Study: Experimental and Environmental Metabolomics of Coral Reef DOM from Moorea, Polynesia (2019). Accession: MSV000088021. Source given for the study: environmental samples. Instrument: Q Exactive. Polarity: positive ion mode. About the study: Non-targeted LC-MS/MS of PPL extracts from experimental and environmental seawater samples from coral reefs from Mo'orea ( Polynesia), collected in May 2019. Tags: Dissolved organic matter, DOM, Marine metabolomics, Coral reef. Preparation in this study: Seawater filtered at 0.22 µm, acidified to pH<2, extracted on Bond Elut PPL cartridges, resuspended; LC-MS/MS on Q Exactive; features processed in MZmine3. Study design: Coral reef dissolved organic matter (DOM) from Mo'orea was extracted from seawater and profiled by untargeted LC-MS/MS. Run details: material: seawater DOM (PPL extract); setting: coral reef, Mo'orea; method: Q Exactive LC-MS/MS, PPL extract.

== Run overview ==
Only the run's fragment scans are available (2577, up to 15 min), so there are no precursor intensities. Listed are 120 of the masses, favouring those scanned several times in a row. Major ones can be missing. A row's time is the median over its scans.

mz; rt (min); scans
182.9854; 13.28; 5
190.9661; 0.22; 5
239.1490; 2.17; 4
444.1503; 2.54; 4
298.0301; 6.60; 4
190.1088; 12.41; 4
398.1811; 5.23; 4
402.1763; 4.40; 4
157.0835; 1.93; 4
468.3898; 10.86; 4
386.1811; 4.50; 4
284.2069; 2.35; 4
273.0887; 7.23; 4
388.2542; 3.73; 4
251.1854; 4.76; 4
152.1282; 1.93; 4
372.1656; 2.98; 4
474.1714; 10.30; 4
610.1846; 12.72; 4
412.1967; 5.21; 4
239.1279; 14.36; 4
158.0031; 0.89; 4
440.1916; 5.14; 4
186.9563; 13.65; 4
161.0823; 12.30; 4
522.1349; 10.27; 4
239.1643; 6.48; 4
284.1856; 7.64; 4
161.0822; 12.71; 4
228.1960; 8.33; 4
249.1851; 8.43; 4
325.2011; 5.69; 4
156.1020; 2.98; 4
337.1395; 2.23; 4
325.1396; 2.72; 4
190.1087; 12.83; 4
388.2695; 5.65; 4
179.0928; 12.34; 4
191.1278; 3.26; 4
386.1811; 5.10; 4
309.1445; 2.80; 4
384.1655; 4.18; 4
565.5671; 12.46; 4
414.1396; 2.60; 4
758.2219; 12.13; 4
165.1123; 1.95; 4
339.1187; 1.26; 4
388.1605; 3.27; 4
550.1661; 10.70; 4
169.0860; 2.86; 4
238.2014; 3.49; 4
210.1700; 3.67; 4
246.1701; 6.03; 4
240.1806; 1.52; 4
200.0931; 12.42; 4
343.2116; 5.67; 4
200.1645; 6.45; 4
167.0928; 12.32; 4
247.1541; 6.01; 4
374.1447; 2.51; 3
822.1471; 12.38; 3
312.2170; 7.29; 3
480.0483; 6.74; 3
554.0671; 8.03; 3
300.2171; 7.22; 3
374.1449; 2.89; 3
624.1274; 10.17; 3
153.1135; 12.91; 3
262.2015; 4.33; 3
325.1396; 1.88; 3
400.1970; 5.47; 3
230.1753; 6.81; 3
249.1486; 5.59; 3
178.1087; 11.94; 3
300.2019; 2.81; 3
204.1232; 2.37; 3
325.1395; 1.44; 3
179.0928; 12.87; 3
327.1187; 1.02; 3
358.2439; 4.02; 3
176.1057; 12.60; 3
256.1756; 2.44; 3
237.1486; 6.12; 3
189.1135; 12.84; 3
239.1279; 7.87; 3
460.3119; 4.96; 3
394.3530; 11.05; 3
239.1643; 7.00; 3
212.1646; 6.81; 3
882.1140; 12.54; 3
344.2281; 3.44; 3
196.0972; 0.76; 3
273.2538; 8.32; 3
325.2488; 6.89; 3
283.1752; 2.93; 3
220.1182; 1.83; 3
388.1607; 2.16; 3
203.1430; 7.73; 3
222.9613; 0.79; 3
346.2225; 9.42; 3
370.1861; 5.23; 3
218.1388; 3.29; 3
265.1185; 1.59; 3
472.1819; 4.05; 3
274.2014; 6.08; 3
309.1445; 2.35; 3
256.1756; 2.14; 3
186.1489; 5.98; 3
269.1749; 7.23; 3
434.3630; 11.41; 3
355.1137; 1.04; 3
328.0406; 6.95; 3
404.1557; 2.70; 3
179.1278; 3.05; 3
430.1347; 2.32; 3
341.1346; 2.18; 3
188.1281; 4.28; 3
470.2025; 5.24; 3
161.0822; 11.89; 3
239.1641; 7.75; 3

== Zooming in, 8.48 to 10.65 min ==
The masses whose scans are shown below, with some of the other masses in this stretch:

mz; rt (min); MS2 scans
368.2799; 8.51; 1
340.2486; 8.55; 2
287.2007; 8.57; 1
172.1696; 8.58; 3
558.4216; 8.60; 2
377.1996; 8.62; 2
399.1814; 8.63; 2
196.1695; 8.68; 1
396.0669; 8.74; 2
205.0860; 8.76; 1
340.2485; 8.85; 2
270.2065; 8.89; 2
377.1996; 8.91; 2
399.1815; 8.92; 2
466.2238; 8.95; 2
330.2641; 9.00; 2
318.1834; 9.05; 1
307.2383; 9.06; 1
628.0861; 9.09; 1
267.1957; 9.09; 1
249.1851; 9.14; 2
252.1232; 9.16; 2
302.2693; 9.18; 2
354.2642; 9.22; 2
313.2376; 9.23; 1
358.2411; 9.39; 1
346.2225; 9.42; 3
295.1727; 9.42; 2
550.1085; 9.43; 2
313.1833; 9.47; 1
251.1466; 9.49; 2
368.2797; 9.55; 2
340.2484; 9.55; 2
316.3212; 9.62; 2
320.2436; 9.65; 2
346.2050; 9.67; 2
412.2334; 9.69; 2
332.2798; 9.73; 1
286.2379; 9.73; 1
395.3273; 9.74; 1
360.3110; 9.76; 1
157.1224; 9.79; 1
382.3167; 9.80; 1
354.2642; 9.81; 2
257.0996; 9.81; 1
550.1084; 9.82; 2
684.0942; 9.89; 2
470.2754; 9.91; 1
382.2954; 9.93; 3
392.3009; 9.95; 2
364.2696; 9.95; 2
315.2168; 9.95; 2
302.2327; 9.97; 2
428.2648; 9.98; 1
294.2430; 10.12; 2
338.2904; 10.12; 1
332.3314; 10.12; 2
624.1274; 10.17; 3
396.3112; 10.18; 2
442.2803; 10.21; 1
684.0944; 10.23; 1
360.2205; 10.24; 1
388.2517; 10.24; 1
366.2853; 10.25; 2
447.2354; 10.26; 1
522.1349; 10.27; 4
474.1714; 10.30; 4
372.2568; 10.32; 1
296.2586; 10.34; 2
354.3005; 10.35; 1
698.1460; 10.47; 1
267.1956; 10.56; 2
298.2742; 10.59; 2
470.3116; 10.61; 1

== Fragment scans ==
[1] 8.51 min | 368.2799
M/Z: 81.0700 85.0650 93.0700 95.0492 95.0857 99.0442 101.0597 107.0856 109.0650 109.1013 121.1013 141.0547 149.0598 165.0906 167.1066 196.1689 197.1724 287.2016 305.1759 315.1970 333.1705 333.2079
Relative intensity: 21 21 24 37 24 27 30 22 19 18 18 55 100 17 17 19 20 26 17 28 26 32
C21H38NO4+; most likely C21H34O4 as [M+NH4]+. No structure assigned.

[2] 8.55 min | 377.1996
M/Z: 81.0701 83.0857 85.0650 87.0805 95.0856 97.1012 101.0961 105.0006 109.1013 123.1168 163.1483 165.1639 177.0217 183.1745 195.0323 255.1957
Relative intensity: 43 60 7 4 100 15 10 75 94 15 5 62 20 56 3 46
Low-mass fragments fit 165.1639 C12H21+, 109.1013 C8H13+, 95.0856 C7H11+, 83.0857 C6H11+, 81.0701 C6H9+. Ranked ion formulas (unconfirmed): C18H33O6S+ 0.39. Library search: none.

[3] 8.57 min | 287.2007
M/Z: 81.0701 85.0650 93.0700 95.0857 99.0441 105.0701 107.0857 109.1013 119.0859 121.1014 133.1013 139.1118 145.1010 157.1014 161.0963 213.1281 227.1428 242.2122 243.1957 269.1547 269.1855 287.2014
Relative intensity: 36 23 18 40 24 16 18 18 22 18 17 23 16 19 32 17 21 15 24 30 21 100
The ion is C19H27O2+.

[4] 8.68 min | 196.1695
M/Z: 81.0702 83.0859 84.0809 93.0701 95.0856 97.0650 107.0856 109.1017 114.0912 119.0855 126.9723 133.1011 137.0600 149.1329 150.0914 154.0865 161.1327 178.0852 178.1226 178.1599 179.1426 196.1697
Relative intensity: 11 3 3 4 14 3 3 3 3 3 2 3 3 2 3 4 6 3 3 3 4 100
Peaks explained: 161.1327 C12H17+, 95.0856 C7H11+, 81.0702 C6H9+. The ion is C12H22NO+.

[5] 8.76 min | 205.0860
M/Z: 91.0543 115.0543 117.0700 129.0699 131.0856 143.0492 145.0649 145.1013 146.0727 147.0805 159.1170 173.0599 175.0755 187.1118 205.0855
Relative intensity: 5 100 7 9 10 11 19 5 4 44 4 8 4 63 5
Assigned ions: 147.0805 C10H11O+, 145.0649 C10H9O+, 143.0492 C10H7O+, 115.0543 C9H7+. The ion is C12H13O3+.

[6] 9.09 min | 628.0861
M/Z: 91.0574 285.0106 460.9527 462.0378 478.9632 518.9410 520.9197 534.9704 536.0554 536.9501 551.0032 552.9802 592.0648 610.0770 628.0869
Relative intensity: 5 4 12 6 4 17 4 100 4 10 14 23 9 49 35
Precursor loses H2O to 610.0770. No formula scored well. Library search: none.

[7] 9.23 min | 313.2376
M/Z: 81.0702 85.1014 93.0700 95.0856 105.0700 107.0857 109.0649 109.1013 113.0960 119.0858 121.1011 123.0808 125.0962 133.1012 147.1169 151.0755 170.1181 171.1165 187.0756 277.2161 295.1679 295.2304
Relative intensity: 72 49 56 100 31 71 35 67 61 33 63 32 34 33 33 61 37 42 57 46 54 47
Precursor loses 2 H2O to 277.2161. C18H33O4+; most likely C18H32O4 as [M+H]+. No structure assigned.

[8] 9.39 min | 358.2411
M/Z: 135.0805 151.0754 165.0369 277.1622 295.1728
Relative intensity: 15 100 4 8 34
C19H36NO3S+ fits the precursor's mass; [M+H]+ of C19H35NO3S. Structure not assigned.

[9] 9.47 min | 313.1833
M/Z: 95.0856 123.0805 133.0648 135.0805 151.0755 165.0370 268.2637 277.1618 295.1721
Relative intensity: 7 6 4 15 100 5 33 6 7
Fragment formulas: 295.1721 C17H27O2S+, 151.0755 C9H11O2+, 135.0805 C9H11O+. Best ion formula, uncertain: C17H29O3S+.

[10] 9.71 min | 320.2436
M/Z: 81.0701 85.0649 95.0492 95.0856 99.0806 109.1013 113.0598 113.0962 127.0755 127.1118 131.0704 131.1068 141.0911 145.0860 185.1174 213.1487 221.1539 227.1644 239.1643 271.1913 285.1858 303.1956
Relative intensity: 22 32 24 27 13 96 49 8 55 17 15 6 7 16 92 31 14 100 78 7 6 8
The ion is C16H34NO5+. Another ion of the same compound would help confirm this.

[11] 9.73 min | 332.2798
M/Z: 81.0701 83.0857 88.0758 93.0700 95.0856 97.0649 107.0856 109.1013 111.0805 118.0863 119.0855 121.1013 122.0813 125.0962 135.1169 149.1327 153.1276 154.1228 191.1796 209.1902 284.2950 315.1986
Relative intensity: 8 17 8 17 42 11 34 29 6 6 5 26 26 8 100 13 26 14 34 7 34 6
The ion is C18H38NO4+.

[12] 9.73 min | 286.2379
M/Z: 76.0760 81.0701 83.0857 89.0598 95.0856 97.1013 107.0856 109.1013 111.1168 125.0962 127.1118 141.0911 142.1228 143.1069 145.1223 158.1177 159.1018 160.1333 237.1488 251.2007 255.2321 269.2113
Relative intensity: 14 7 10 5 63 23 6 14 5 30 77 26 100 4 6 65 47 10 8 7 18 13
The ion is C16H32NO3+.

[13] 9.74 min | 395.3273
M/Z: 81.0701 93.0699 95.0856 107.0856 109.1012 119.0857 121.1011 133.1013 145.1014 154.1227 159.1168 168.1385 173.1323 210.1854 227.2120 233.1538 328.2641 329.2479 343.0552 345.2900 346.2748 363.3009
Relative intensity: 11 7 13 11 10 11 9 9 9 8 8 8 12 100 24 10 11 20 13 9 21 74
C23H43N2O3+; most likely C23H42N2O3 as [M+H]+. No structure assigned.

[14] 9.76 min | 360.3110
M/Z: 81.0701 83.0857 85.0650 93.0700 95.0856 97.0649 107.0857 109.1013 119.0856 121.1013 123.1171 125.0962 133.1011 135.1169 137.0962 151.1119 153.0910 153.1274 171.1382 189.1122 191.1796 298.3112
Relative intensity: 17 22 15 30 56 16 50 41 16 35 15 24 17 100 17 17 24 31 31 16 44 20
Best ion formula, uncertain: C20H42NO4+.

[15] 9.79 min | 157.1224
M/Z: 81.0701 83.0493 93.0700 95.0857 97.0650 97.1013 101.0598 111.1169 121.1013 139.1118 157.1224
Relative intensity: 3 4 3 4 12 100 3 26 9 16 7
Assigned ions: 111.1169 C8H15+, 97.1013 C7H13+. C9H17O2+; most likely C9H16O2 as [M+H]+. No structure assigned. Class: Lactones.
Possible structures for C9H16O2 [M+H]+ (probability): 3-Methyl-4-octanolide, CCCCC1OC(=O)CC1C (15%) | 4,4-dimethyl-5-propan-2-yloxolan-2-one, CC(C)C1OC(=O)CC1(C)C (6%) | 4-butyl-4-methyloxolan-2-one, CCCCC1(C)COC(=O)C1 (5%) | not listed (74%)

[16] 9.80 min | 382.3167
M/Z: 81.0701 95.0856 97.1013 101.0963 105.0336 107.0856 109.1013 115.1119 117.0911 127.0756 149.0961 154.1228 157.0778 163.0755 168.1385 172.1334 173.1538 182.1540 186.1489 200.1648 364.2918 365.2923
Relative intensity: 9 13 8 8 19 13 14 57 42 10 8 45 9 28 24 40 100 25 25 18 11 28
The ion is C19H44NO6+. Class: Organooxygen compounds.

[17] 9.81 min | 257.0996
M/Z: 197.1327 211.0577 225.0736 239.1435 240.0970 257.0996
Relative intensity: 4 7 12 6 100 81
Assigned product ions: 225.0736 C15H13S+, 211.0577 C14H11S+. C16H17OS+; most likely C16H16OS as [M+H]+. No structure assigned.
Possible structures for C16H16OS [M+H]+ (probability): 3-ethyl-8-methyl-6H-benzo[c]thiochromene 5-oxide, CCc1ccc2c(c1)S(=O)Cc1cc(C)ccc1-2 (4%) | 2,9,9-trimethylthioxanthene 10-oxide, Cc1ccc2c(c1)C(C)(C)c1ccccc1S2=O (3%) | CCc1ccc2c(c1)S(=O)c1cc(CC)ccc1-2 (in silico) (3%) | not listed (90%)

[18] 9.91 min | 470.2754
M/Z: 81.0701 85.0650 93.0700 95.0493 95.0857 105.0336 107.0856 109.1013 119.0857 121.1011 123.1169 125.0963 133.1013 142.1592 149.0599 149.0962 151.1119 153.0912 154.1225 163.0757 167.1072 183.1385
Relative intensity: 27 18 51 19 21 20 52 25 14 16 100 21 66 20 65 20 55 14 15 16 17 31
C24H40NO8+; most likely C24H36O8 as [M+NH4]+. No structure assigned.

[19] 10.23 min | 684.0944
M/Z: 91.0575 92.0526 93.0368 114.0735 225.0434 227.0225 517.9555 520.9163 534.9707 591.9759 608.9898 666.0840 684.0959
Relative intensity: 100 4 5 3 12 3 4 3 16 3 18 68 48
Ion C19H23FN9O16S+; neutral C19H22FN9O16S, RDBE 13; structure open.

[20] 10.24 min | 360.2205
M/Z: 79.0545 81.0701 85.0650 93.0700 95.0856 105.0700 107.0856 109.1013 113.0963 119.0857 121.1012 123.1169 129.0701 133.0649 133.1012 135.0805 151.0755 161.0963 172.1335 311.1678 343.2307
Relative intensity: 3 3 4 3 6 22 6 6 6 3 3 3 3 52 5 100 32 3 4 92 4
C18H34NO4S+; most likely C18H30O4S as [M+NH4]+. No structure assigned.

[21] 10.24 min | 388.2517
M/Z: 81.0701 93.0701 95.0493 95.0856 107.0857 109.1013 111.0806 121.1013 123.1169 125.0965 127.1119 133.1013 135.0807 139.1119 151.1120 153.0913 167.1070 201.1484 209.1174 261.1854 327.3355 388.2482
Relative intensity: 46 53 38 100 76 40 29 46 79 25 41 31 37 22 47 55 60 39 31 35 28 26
Level 4: C20H37NO4S | [M+H]+.

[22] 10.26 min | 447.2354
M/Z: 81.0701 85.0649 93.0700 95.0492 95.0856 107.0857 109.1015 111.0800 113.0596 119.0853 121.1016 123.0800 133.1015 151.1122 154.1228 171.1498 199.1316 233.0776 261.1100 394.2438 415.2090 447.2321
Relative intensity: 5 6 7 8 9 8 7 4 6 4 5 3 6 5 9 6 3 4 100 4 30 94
Precursor loses CH4O to 415.2090. Low-mass fragments fit 154.1228 C9H16NO+, 107.0857 C8H11+, 95.0856 C7H11+, 95.0492 C6H7O+, 93.0700 C7H9+. Ranked ion formulas (unconfirmed): C21H31N6O5+ 0.16. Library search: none.

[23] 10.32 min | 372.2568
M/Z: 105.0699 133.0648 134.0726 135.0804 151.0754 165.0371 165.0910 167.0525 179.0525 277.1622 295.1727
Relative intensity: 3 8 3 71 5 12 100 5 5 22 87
Best ion formula, uncertain: C20H38NO3S+.

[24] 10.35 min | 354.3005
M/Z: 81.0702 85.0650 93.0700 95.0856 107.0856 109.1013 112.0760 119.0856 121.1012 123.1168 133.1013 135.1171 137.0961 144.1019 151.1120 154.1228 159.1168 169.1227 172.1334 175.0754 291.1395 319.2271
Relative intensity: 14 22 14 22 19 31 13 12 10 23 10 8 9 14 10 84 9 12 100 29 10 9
Assigned product ions: 172.1334 C9H18NO2+, 154.1228 C9H16NO+, 109.1013 C8H13+. The ion is C21H40NO3+.

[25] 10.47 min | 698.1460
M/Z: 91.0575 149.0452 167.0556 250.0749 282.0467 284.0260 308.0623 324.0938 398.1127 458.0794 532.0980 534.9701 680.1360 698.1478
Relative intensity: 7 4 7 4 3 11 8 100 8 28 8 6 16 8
Ion C26H31F3N3O14S+; neutral C26H30F3N3O14S, RDBE 12; structure open.

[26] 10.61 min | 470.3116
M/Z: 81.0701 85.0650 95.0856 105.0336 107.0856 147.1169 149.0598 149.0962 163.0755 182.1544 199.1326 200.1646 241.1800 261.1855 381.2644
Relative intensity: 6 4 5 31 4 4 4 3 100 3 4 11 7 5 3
Best ion formula, uncertain: C25H44NO7+.

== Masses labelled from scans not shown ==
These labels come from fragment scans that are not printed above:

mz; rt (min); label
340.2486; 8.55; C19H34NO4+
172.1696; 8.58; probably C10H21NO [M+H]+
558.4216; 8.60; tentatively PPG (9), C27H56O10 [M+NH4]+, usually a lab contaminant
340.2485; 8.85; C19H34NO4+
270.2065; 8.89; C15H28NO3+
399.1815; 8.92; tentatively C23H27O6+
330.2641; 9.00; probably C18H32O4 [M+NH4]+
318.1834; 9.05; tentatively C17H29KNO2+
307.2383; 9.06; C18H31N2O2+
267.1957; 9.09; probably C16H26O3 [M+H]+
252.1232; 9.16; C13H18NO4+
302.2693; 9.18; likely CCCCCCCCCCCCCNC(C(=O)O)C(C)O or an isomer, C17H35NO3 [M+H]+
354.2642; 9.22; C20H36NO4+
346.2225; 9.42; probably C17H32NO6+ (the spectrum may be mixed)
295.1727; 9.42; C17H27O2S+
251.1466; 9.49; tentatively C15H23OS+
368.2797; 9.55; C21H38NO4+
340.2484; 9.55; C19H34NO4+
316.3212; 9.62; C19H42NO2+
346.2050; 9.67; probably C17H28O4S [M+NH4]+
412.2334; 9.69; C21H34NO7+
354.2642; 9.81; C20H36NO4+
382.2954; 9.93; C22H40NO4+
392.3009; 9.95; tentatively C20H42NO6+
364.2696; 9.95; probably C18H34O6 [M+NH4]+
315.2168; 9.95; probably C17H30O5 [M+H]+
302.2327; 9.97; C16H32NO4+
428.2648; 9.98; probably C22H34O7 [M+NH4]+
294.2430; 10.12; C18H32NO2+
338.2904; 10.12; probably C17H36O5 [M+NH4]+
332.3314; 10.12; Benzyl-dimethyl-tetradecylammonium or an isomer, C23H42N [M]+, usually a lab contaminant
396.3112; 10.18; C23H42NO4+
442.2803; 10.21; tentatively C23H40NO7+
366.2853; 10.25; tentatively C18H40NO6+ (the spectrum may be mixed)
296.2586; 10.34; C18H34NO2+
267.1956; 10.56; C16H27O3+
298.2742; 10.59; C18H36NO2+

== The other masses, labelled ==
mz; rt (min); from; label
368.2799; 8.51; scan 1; probably C21H34O4 [M+NH4]+
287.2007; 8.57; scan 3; C19H27O2+
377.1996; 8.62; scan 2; not assigned
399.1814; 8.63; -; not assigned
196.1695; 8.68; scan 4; C12H22NO+
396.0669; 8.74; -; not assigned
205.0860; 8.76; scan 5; C12H13O3+
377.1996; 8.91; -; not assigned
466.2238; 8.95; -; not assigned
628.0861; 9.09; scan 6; not assigned
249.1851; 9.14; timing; probably [M+H-H2O]+ of the molecule that gives 267.1957 (C16H26O3)
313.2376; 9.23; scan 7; probably C18H32O4 [M+H]+
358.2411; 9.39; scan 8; probably C19H35NO3S [M+H]+
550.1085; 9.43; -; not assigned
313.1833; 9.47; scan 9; tentatively C17H29O3S+
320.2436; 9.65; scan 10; probably C16H34NO5+
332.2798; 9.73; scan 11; C18H38NO4+
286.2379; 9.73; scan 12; C16H32NO3+
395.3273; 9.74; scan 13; probably C23H42N2O3 [M+H]+
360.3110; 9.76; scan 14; tentatively C20H42NO4+
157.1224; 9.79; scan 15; probably C9H16O2 [M+H]+
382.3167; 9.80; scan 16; C19H44NO6+
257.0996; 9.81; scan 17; probably C16H16OS [M+H]+
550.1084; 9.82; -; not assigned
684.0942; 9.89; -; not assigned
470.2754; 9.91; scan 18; probably C24H36O8 [M+NH4]+
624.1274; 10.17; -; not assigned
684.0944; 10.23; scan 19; C19H23FN9O16S+
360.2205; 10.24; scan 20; probably C18H30O4S [M+NH4]+
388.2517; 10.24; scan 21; probably C20H37NO4S [M+H]+
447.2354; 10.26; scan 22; not assigned
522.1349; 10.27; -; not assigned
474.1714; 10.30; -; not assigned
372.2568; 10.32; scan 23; tentatively C20H38NO3S+
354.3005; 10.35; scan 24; C21H40NO3+
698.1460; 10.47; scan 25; C26H31F3N3O14S+
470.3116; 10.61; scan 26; tentatively C25H44NO7+

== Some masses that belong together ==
- At 9.09 min, 2 masses probably come from one molecule, C16H26O3: 267.1957 [M+H]+ and 249.1851 [M+H-H2O]+.